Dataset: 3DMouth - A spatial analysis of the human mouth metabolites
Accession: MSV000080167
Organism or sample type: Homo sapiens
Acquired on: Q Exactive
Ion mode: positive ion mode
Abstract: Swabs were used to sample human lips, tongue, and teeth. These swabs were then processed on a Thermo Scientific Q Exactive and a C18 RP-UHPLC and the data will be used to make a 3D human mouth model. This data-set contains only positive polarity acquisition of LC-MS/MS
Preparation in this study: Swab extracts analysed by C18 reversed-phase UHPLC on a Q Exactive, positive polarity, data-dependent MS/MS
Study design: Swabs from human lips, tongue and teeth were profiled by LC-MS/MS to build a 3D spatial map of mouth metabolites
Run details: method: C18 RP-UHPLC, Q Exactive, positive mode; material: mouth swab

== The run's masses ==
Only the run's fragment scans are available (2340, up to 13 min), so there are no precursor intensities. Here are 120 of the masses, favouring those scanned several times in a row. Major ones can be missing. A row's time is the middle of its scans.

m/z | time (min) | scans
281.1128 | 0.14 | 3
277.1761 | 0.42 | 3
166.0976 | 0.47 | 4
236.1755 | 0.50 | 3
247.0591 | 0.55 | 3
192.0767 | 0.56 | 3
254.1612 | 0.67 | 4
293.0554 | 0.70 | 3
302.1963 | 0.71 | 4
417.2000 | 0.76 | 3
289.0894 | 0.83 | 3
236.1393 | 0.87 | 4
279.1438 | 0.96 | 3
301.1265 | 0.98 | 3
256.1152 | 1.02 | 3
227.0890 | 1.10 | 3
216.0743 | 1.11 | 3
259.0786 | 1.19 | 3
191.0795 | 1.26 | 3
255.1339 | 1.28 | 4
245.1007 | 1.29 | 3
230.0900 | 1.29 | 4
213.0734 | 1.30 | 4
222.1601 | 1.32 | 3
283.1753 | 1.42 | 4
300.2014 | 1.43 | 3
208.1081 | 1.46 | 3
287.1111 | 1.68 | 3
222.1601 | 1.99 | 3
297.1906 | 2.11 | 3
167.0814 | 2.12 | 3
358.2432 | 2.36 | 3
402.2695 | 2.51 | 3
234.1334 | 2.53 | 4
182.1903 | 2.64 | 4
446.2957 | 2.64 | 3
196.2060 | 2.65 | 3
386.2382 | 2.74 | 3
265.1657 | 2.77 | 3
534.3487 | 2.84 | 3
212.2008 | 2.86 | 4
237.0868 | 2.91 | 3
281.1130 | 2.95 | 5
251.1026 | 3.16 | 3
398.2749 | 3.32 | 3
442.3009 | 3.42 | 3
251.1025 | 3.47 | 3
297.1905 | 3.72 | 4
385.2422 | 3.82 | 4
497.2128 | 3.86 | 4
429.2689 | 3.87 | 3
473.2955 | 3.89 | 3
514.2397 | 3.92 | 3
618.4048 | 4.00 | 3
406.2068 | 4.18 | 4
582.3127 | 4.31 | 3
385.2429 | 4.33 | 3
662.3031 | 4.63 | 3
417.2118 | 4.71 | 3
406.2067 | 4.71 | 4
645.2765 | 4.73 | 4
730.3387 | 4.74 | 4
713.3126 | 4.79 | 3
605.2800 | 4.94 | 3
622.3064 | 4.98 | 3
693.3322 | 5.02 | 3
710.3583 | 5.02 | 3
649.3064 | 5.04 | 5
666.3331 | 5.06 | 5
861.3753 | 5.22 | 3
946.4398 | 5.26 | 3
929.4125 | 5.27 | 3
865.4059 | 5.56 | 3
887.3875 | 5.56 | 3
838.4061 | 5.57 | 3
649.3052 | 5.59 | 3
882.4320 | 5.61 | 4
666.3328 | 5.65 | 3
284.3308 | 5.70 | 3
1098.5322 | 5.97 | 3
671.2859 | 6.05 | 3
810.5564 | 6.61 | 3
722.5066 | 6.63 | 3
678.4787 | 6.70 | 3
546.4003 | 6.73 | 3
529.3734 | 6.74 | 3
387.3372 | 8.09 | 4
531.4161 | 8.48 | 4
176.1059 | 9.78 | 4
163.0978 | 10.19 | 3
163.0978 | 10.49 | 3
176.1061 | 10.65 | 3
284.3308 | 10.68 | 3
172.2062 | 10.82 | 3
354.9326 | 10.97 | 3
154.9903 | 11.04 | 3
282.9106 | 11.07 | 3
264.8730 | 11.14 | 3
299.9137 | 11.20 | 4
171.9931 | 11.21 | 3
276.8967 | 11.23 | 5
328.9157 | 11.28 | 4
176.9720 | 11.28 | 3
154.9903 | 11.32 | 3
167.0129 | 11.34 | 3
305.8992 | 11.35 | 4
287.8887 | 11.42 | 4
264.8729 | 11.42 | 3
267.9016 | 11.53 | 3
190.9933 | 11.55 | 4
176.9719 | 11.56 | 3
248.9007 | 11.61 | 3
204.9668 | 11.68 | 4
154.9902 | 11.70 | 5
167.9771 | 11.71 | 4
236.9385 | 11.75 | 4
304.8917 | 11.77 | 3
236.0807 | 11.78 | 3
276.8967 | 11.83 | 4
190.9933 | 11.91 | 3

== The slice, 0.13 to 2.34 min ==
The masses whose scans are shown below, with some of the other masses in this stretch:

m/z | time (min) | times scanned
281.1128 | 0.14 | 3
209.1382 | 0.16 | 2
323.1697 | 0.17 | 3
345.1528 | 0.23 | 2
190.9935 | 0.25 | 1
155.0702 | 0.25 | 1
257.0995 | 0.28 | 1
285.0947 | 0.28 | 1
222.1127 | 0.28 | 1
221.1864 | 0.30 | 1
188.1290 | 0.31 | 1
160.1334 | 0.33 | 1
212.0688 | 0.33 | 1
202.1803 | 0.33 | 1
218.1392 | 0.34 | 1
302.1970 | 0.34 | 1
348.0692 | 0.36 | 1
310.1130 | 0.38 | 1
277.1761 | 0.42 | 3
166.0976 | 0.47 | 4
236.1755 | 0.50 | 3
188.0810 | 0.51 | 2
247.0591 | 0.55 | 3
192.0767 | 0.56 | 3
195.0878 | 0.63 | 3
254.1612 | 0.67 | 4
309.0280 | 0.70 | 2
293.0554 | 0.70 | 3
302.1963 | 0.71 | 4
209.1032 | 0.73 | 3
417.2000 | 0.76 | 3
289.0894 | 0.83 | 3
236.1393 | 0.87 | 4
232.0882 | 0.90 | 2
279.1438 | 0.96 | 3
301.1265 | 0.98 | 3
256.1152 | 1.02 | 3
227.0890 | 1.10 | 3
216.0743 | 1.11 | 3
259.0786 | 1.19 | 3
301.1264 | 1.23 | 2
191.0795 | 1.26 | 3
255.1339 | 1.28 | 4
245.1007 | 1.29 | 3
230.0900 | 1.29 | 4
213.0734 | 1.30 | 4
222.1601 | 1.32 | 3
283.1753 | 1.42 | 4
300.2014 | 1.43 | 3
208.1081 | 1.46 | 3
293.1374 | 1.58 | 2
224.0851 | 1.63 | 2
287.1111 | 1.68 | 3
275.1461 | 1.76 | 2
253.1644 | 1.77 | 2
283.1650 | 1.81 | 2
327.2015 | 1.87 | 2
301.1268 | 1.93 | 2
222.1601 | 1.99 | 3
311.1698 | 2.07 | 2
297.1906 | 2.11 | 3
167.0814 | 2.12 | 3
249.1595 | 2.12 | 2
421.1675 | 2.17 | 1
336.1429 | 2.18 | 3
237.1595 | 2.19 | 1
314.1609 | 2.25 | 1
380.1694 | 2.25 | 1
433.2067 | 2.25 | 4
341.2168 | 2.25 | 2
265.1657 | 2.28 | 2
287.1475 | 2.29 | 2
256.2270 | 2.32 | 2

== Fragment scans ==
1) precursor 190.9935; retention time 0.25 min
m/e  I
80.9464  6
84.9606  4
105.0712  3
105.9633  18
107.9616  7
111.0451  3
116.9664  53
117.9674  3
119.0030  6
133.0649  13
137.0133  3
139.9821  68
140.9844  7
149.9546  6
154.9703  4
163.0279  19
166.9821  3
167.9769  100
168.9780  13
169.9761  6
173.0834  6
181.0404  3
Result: Likely inorganic or metal-containing ion. Estimated probability 0.80.

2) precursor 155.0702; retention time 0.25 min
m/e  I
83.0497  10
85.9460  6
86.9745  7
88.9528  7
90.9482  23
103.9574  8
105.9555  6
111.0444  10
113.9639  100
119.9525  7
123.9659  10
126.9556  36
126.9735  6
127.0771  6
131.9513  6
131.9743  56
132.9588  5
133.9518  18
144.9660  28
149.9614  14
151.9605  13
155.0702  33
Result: The ion is C8H11O3+. May be an in-source fragment. Some main peaks are unassigned, so the spectrum may be mixed.

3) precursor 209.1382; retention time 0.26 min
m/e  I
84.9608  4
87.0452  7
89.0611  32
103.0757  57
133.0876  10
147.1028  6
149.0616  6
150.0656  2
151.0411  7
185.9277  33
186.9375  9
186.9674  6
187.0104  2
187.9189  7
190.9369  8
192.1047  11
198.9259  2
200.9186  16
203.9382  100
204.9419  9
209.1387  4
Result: The ion is C9H21O5+. Some main peaks are unassigned, so the spectrum may be mixed.

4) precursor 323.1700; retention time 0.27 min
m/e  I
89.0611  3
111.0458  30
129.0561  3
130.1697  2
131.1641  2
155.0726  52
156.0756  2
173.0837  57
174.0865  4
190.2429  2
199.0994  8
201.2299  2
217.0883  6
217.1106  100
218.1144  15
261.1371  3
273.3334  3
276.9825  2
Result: The ion is C14H27O8+. This scan alone may not settle the call. Some main peaks are unassigned, so the spectrum may be mixed.

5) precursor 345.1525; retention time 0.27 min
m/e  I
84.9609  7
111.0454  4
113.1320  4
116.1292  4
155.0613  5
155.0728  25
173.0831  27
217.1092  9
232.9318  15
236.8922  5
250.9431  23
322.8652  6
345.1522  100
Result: The ion is C14H26NaO8+. This ion alone may not settle the call.

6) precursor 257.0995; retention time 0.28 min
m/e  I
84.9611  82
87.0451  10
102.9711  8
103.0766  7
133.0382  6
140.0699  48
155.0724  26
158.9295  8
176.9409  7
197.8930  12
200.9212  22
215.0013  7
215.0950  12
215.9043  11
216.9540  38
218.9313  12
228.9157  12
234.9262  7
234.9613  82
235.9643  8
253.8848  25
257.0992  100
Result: The ion is C10H18NaO6+. This ion alone may not settle the call. Some main peaks are unassigned, so the spectrum may be mixed.

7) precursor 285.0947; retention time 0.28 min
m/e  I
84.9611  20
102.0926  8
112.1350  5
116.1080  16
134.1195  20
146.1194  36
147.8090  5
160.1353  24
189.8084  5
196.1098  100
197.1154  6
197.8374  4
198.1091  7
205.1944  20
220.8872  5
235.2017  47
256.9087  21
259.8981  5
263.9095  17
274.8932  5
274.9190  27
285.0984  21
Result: Best ion formula, uncertain: C11H18NaO7+. This ion alone may not settle the call. Some main peaks are unassigned, so the spectrum may be mixed.

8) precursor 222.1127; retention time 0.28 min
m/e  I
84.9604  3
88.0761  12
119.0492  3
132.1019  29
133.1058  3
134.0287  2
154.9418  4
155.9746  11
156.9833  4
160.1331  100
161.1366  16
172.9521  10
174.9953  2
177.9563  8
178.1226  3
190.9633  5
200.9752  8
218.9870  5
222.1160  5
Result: Best ion formula, uncertain: C12H16NO3+. Some main peaks are unassigned, so the spectrum may be mixed.

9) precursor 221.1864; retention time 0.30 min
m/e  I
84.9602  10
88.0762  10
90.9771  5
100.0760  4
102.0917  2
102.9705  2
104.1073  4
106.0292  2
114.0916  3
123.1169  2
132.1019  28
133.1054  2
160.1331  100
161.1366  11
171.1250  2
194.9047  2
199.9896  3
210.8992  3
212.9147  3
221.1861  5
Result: Ion C10H25N2O3+, likely [M+H]+ of C10H24N2O3; structure open. Estimated probability 0.76.
Annotated peaks:
  221.1861 = C10H25N2O3+ (precursor)
  160.1331 = C8H18NO2+ (C2H7NO lost)
  132.1019 = C6H14NO2+ (C4H11NO lost)
  100.0760 = C5H10NO+
  88.0762 = C4H10NO+

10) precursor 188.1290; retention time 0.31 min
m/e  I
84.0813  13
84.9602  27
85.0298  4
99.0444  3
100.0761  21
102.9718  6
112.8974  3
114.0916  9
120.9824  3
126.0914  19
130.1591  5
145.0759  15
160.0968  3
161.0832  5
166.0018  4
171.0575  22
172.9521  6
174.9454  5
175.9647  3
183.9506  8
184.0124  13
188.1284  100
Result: Best ion formula, uncertain: C9H18NO3+.

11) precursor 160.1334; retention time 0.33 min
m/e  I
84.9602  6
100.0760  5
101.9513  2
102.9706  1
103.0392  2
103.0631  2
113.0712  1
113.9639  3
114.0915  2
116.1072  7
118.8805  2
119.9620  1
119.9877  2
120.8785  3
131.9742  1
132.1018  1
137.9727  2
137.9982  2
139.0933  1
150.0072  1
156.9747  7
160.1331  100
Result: The ion is C8H18NO2+.

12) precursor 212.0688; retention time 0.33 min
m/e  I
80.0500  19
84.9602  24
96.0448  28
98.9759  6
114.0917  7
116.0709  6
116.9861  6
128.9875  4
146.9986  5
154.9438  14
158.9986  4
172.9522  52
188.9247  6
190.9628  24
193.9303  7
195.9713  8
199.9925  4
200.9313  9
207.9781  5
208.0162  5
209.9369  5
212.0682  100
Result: Best ion formula, uncertain: C8H15KNO3+. This ion alone may not settle the call.

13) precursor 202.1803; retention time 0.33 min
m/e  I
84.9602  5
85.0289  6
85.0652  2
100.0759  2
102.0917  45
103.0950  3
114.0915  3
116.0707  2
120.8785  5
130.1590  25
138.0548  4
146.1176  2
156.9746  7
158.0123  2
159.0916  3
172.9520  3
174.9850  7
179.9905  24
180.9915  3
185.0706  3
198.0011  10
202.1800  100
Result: [M+H]+ of C11H23NO2; a weak lead is 4-Hydroxy-1-(2-hydroxyethyl)-2,2,6,6-tetramethylpiperidine, CC1(C)CC(O)CC(C)(C)N1CCO or something close to it. Estimated probability 0.57.
Possible structures for C11H23NO2 [M+H]+ (probability):
  4-Hydroxy-1-(2-hydroxyethyl)-2,2,6,6-tetramethylpiperidine, CC1(C)CC(O)CC(C)(C)N1CCO: 28%
  other: 72%
Annotated peaks:
  202.1800 = C11H24NO2+ (precursor)
  146.1176 = C7H16NO2+ (C4H8 lost)
  130.1590 = C8H20N+ (C3H4O2 lost)
  116.0707 = C5H10NO2+ (C6H14 lost)
  114.0915 = C6H12NO+ (C5H12O lost)
  102.0917 = C5H12NO+
  100.0759 = C5H10NO+
  85.0652 = C5H9O+
  85.0289 = C4H5O2+

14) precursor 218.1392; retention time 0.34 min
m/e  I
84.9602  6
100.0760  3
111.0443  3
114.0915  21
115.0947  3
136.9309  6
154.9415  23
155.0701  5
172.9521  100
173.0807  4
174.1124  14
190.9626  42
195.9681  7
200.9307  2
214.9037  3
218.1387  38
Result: Best ion formula, uncertain: C10H20NO4+. Some main peaks are unassigned, so the spectrum may be mixed.

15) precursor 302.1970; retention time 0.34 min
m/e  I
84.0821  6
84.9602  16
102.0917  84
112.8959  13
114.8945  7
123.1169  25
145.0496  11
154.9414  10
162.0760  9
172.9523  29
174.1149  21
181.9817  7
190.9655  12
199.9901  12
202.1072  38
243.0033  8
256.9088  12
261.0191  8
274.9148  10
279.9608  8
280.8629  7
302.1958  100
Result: Best ion formula, uncertain: C15H28NO5+. Estimated probability 0.72.
Annotated peaks:
  302.1958 = C15H28NO5+ (precursor)
  202.1072 = C9H16NO4+
  162.0760 = C6H12NO4+
  145.0496 = C6H9O4+
  123.1169 = C9H15+
  102.0917 = C5H12NO+
  84.0821 = C5H10N+

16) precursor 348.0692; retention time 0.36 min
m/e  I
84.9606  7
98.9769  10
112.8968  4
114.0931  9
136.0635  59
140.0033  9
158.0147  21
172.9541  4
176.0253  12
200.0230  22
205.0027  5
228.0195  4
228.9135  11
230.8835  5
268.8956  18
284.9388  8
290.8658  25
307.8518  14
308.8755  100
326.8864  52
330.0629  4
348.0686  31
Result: Best ion formula, uncertain: C10H15N5O7P+. This scan alone may not settle the call. Some main peaks are unassigned, so the spectrum may be mixed.

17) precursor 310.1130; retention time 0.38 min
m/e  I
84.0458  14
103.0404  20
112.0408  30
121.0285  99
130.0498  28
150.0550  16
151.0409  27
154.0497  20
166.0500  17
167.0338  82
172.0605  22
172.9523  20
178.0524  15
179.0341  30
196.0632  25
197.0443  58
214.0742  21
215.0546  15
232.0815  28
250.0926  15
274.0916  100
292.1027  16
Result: Neutral formula C11H19NO9 ([M+H]+); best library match N-acetylneuraminate, SMILES CC(O)=NC1C(O)CC(O)(C(=O)O)OC1C(O)C(O)CO. Alternative with the same formula: Aceneuramic acid (CC(=O)NC(C(O)CC(=O)C(=O)O)C(O)C(O)C(O)CO). Class: Organic oxygen compounds / Organooxygen compounds.
Annotated peaks:
  292.1027 = C11H18NO8+ (H2O lost)
  274.0916 = C11H16NO7+ (2 H2O lost)
  250.0926 = C9H16NO7+ (C2H4O2 lost)
  232.0815 = C9H14NO6+ (C2H6O3 lost)
  215.0546 = C9H11O6+
  197.0443 = C9H9O5+
  179.0341 = C9H7O4+
  172.0605 = C7H10NO4+
  167.0338 = C8H7O4+
  166.0500 = C8H8NO3+
  154.0497 = C7H8NO3+
  151.0409 = C8H7O3+
  150.0550 = C8H8NO2+
  130.0498 = C5H8NO3+
  121.0285 = C7H5O2+
  112.0408 = C5H6NO2+
  103.0404 = C4H7O3+
  84.0458 = C4H6NO+

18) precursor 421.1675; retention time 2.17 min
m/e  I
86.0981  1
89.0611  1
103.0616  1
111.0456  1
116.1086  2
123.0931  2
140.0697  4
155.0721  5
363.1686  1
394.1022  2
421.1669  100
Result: Fragments with one fitting formula: 123.0931 C7H11N2+, 89.0611 C4H9O2+, 86.0981 C5H12N+. No formula scored well. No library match.

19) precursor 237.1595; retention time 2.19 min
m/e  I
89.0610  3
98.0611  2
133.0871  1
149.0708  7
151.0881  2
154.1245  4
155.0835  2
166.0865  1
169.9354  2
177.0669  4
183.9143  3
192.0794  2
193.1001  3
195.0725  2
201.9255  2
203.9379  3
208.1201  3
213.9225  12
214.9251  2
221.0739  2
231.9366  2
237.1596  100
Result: Best ion formula, uncertain: C13H21N2O2+.

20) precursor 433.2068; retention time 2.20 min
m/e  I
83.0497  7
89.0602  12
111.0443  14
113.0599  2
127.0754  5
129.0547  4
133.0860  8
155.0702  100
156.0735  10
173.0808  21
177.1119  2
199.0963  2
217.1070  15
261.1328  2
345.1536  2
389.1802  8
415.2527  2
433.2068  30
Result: Tentatively 1,4,7,14,17,20-hexaoxacyclohexacosane-8,13,21,26-tetrone, O=C1CCCCC(=O)OCCOCCOC(=O)CCCCC(=O)OCCOCCO1 (C20H32O10, [M+H]+). Estimated probability 0.66. Class: Carboxylic acids and derivatives.
Possible structures for C20H32O10 [M+H]+ (probability):
  1,4,7,14,17,20-hexaoxacyclohexacosane-8,13,21,26-tetrone, O=C1CCCCC(=O)OCCOCCOC(=O)CCCCC(=O)OCCOCCO1: 66%
  other: 34%
Annotated peaks:
  433.2068 = C20H33O10+ (precursor)
  389.1802 = C18H29O9+ (C2H4O lost)
  217.1070 = C10H17O5+
  173.0808 = C8H13O4+
  129.0547 = C6H9O3+
  127.0754 = C7H11O2+
  111.0443 = C6H7O2+
  89.0602 = C4H9O2+
  83.0497 = C5H7O+

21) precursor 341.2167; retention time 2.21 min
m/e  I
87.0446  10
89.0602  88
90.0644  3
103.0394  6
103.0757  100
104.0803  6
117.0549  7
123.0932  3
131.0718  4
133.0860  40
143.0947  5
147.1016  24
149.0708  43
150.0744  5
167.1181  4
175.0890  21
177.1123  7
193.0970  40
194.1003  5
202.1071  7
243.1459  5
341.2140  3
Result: Ion C15H33O8+, likely [M+H]+ of C15H32O8; structure open. Estimated probability 0.97. Class: Organooxygen compounds.
Possible structures for C15H32O8 [M+H]+ (probability):
  COCCOCCOCCOCCOCCOCCOCCO: 27%
  other: 73%
Annotated peaks:
  341.2140 = C15H33O8+ (precursor)
  177.1123 = C8H17O4+
  147.1016 = C7H15O3+
  117.0549 = C5H9O3+
  103.0757 = C5H11O2+
  103.0394 = C4H7O3+
  89.0602 = C4H9O2+
  87.0446 = C4H7O2+

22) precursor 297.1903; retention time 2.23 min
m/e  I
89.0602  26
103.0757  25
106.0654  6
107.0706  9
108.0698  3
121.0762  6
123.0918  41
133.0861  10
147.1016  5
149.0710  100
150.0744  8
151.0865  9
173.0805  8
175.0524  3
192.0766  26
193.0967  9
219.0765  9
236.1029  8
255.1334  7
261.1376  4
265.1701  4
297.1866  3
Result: Best ion formula, uncertain: C13H29O7+. This scan alone may not settle the call. Some main peaks are unassigned, so the spectrum may be mixed.

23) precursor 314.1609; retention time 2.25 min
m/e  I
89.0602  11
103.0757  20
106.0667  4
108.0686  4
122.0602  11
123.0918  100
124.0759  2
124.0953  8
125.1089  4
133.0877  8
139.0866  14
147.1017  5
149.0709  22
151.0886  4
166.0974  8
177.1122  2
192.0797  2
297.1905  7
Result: Best ion formula, uncertain: C16H20N5O2+. Estimated probability 0.75.
Annotated peaks:
  166.0974 = C8H12N3O+
  149.0709 = C8H9N2O+
  139.0866 = C7H11N2O+
  125.1089 = C7H13N2+
  123.0918 = C7H11N2+
  122.0602 = C7H8NO+
  103.0757 = C5H11O2+

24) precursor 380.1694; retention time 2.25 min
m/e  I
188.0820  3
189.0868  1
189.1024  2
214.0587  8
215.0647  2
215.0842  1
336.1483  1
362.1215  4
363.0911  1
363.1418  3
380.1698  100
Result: Best ion formula, uncertain: C18H23N5NaO3+. This ion alone may not settle the call. Estimated probability 0.76.
Annotated peaks:
  380.1698 = C18H23N5NaO3+ (precursor)
  363.1418 = C18H20N4NaO3+ (NH3 lost)
  214.0587 = C9H9N3NaO2+

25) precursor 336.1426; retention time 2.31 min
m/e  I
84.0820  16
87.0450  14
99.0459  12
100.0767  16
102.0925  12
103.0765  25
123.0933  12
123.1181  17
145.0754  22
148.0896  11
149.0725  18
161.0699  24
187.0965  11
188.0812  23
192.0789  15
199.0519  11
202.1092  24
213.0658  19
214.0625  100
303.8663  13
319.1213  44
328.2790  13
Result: Fragments with one fitting formula: 123.1181 C9H15+, 123.0933 C7H11N2+, 99.0459 C5H7O2+, 87.0450 C4H7O2+, 84.0820 C5H10N+. No formula scored well. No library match.

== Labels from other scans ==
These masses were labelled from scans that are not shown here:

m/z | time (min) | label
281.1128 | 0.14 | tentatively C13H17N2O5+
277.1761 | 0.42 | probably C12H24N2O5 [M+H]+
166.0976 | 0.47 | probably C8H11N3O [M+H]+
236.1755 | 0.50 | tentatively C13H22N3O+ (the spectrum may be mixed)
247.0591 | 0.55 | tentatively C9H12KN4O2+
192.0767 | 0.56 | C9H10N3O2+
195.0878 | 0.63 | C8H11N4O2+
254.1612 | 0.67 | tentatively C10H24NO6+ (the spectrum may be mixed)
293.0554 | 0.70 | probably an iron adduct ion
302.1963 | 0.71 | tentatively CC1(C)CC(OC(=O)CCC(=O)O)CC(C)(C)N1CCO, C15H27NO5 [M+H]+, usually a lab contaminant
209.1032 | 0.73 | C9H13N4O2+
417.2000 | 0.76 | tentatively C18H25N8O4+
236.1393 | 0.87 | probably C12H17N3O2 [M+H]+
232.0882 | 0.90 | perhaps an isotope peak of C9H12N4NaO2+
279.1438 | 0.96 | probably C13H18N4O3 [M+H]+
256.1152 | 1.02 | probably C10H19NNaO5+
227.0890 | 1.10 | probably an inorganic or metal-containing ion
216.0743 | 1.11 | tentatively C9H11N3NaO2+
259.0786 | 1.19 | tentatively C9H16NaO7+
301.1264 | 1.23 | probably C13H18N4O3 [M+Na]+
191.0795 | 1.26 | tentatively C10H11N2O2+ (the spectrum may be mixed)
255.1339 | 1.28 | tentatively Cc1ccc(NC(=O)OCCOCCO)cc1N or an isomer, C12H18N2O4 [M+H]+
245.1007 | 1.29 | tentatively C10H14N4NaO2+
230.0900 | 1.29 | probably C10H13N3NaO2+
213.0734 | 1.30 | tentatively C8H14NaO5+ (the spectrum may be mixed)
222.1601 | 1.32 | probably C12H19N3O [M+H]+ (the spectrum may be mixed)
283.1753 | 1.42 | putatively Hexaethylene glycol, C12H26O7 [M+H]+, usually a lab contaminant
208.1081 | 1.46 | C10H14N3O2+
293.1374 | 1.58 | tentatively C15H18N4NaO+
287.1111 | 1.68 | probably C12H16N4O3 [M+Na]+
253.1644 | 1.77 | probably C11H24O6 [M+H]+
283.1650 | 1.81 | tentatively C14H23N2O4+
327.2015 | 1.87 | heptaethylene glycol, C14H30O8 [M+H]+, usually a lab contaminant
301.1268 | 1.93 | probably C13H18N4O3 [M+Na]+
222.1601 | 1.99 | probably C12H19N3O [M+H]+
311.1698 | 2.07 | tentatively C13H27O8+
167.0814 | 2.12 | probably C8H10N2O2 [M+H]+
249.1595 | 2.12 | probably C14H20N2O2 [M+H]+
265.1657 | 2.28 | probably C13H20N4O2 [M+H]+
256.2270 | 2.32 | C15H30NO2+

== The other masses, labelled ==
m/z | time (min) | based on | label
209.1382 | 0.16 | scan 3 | probably C9H21O5+ (the spectrum may be mixed)
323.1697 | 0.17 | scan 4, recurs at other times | probably C14H27O8+ (the spectrum may be mixed) (perhaps background, or a peak's tail)
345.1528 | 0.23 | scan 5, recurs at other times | probably C14H26NaO8+ (perhaps background, or a peak's tail)
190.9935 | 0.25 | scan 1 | probably an inorganic or metal-containing ion
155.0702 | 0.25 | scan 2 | probably C8H11O3+ (the spectrum may be mixed)
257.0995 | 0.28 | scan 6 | probably C10H18NaO6+ (the spectrum may be mixed)
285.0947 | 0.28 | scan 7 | tentatively C11H18NaO7+ (the spectrum may be mixed)
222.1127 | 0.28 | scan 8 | tentatively C12H16NO3+ (the spectrum may be mixed)
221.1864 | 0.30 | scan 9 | probably C10H24N2O3 [M+H]+
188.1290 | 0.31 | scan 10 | tentatively C9H18NO3+
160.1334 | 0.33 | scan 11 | probably C8H18NO2+
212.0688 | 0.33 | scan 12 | tentatively C8H15KNO3+
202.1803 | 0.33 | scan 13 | tentatively 4-Hydroxy-1-(2-hydroxyethyl)-2,2,6,6-tetramethylpiperidine or an isomer, C11H23NO2 [M+H]+, usually a lab contaminant
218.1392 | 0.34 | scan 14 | tentatively C10H20NO4+ (the spectrum may be mixed)
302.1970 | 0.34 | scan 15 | tentatively C15H28NO5+
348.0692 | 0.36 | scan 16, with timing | tentatively C10H15N5O7P+ (the spectrum may be mixed), though it may just be [M+K]+ of the molecule that gives 310.1130 (putatively N-acetylneuraminate or an isomer)
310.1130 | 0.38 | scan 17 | putatively N-acetylneuraminate or an isomer, C11H19NO9 [M+H]+
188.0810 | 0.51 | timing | probably [M+Na]+ of the molecule that gives 166.0976 (C8H11N3O)
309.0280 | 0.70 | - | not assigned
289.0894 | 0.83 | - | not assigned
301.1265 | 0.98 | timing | probably [M+Na]+ of the molecule that gives 279.1438 (C13H18N4O3)
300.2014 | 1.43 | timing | probably [M+NH4]+ of the molecule that gives 283.1753 (putatively Hexaethylene glycol), usually a lab contaminant
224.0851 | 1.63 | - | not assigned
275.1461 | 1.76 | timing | probably [M+Na]+ of the molecule that gives 253.1644 (C11H24O6)
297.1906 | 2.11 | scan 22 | tentatively C13H29O7+ (the spectrum may be mixed)
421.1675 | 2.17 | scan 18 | not assigned
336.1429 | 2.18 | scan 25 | not assigned
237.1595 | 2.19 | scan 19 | tentatively C13H21N2O2+
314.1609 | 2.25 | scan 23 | tentatively C16H20N5O2+
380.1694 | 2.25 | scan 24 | tentatively C18H23N5NaO3+
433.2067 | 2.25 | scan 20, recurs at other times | tentatively 1,4,7,14,17,20-hexaoxacyclohexacosane-8,13,21,26-tetrone, C20H32O10 [M+H]+, usually a lab contaminant (perhaps background, or a peak's tail)
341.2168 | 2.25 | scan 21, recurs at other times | probably C15H32O8 [M+H]+ (perhaps background, or a peak's tail)
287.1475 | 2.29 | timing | probably [M+Na]+ of the molecule that gives 265.1657 (C13H20N4O2)

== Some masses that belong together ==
- At 0.47 min, 2 masses probably come from one molecule, C8H11N3O: 166.0976 [M+H]+ and 188.0810 [M+Na]+.
- At 0.96 min, 2 masses probably come from one molecule, C13H18N4O3: 279.1438 [M+H]+ and 301.1265 [M+Na]+.
- At 1.42 min, 2 masses probably come from one molecule, putatively Hexaethylene glycol (C12H26O7), usually a lab contaminant: 283.1753 [M+H]+ and 300.2014 [M+NH4]+.
- At 1.77 min, 2 masses probably come from one molecule, C11H24O6: 253.1644 [M+H]+ and 275.1461 [M+Na]+.
- At 2.28 min, 2 masses probably come from one molecule, C13H20N4O2: 265.1657 [M+H]+ and 287.1475 [M+Na]+.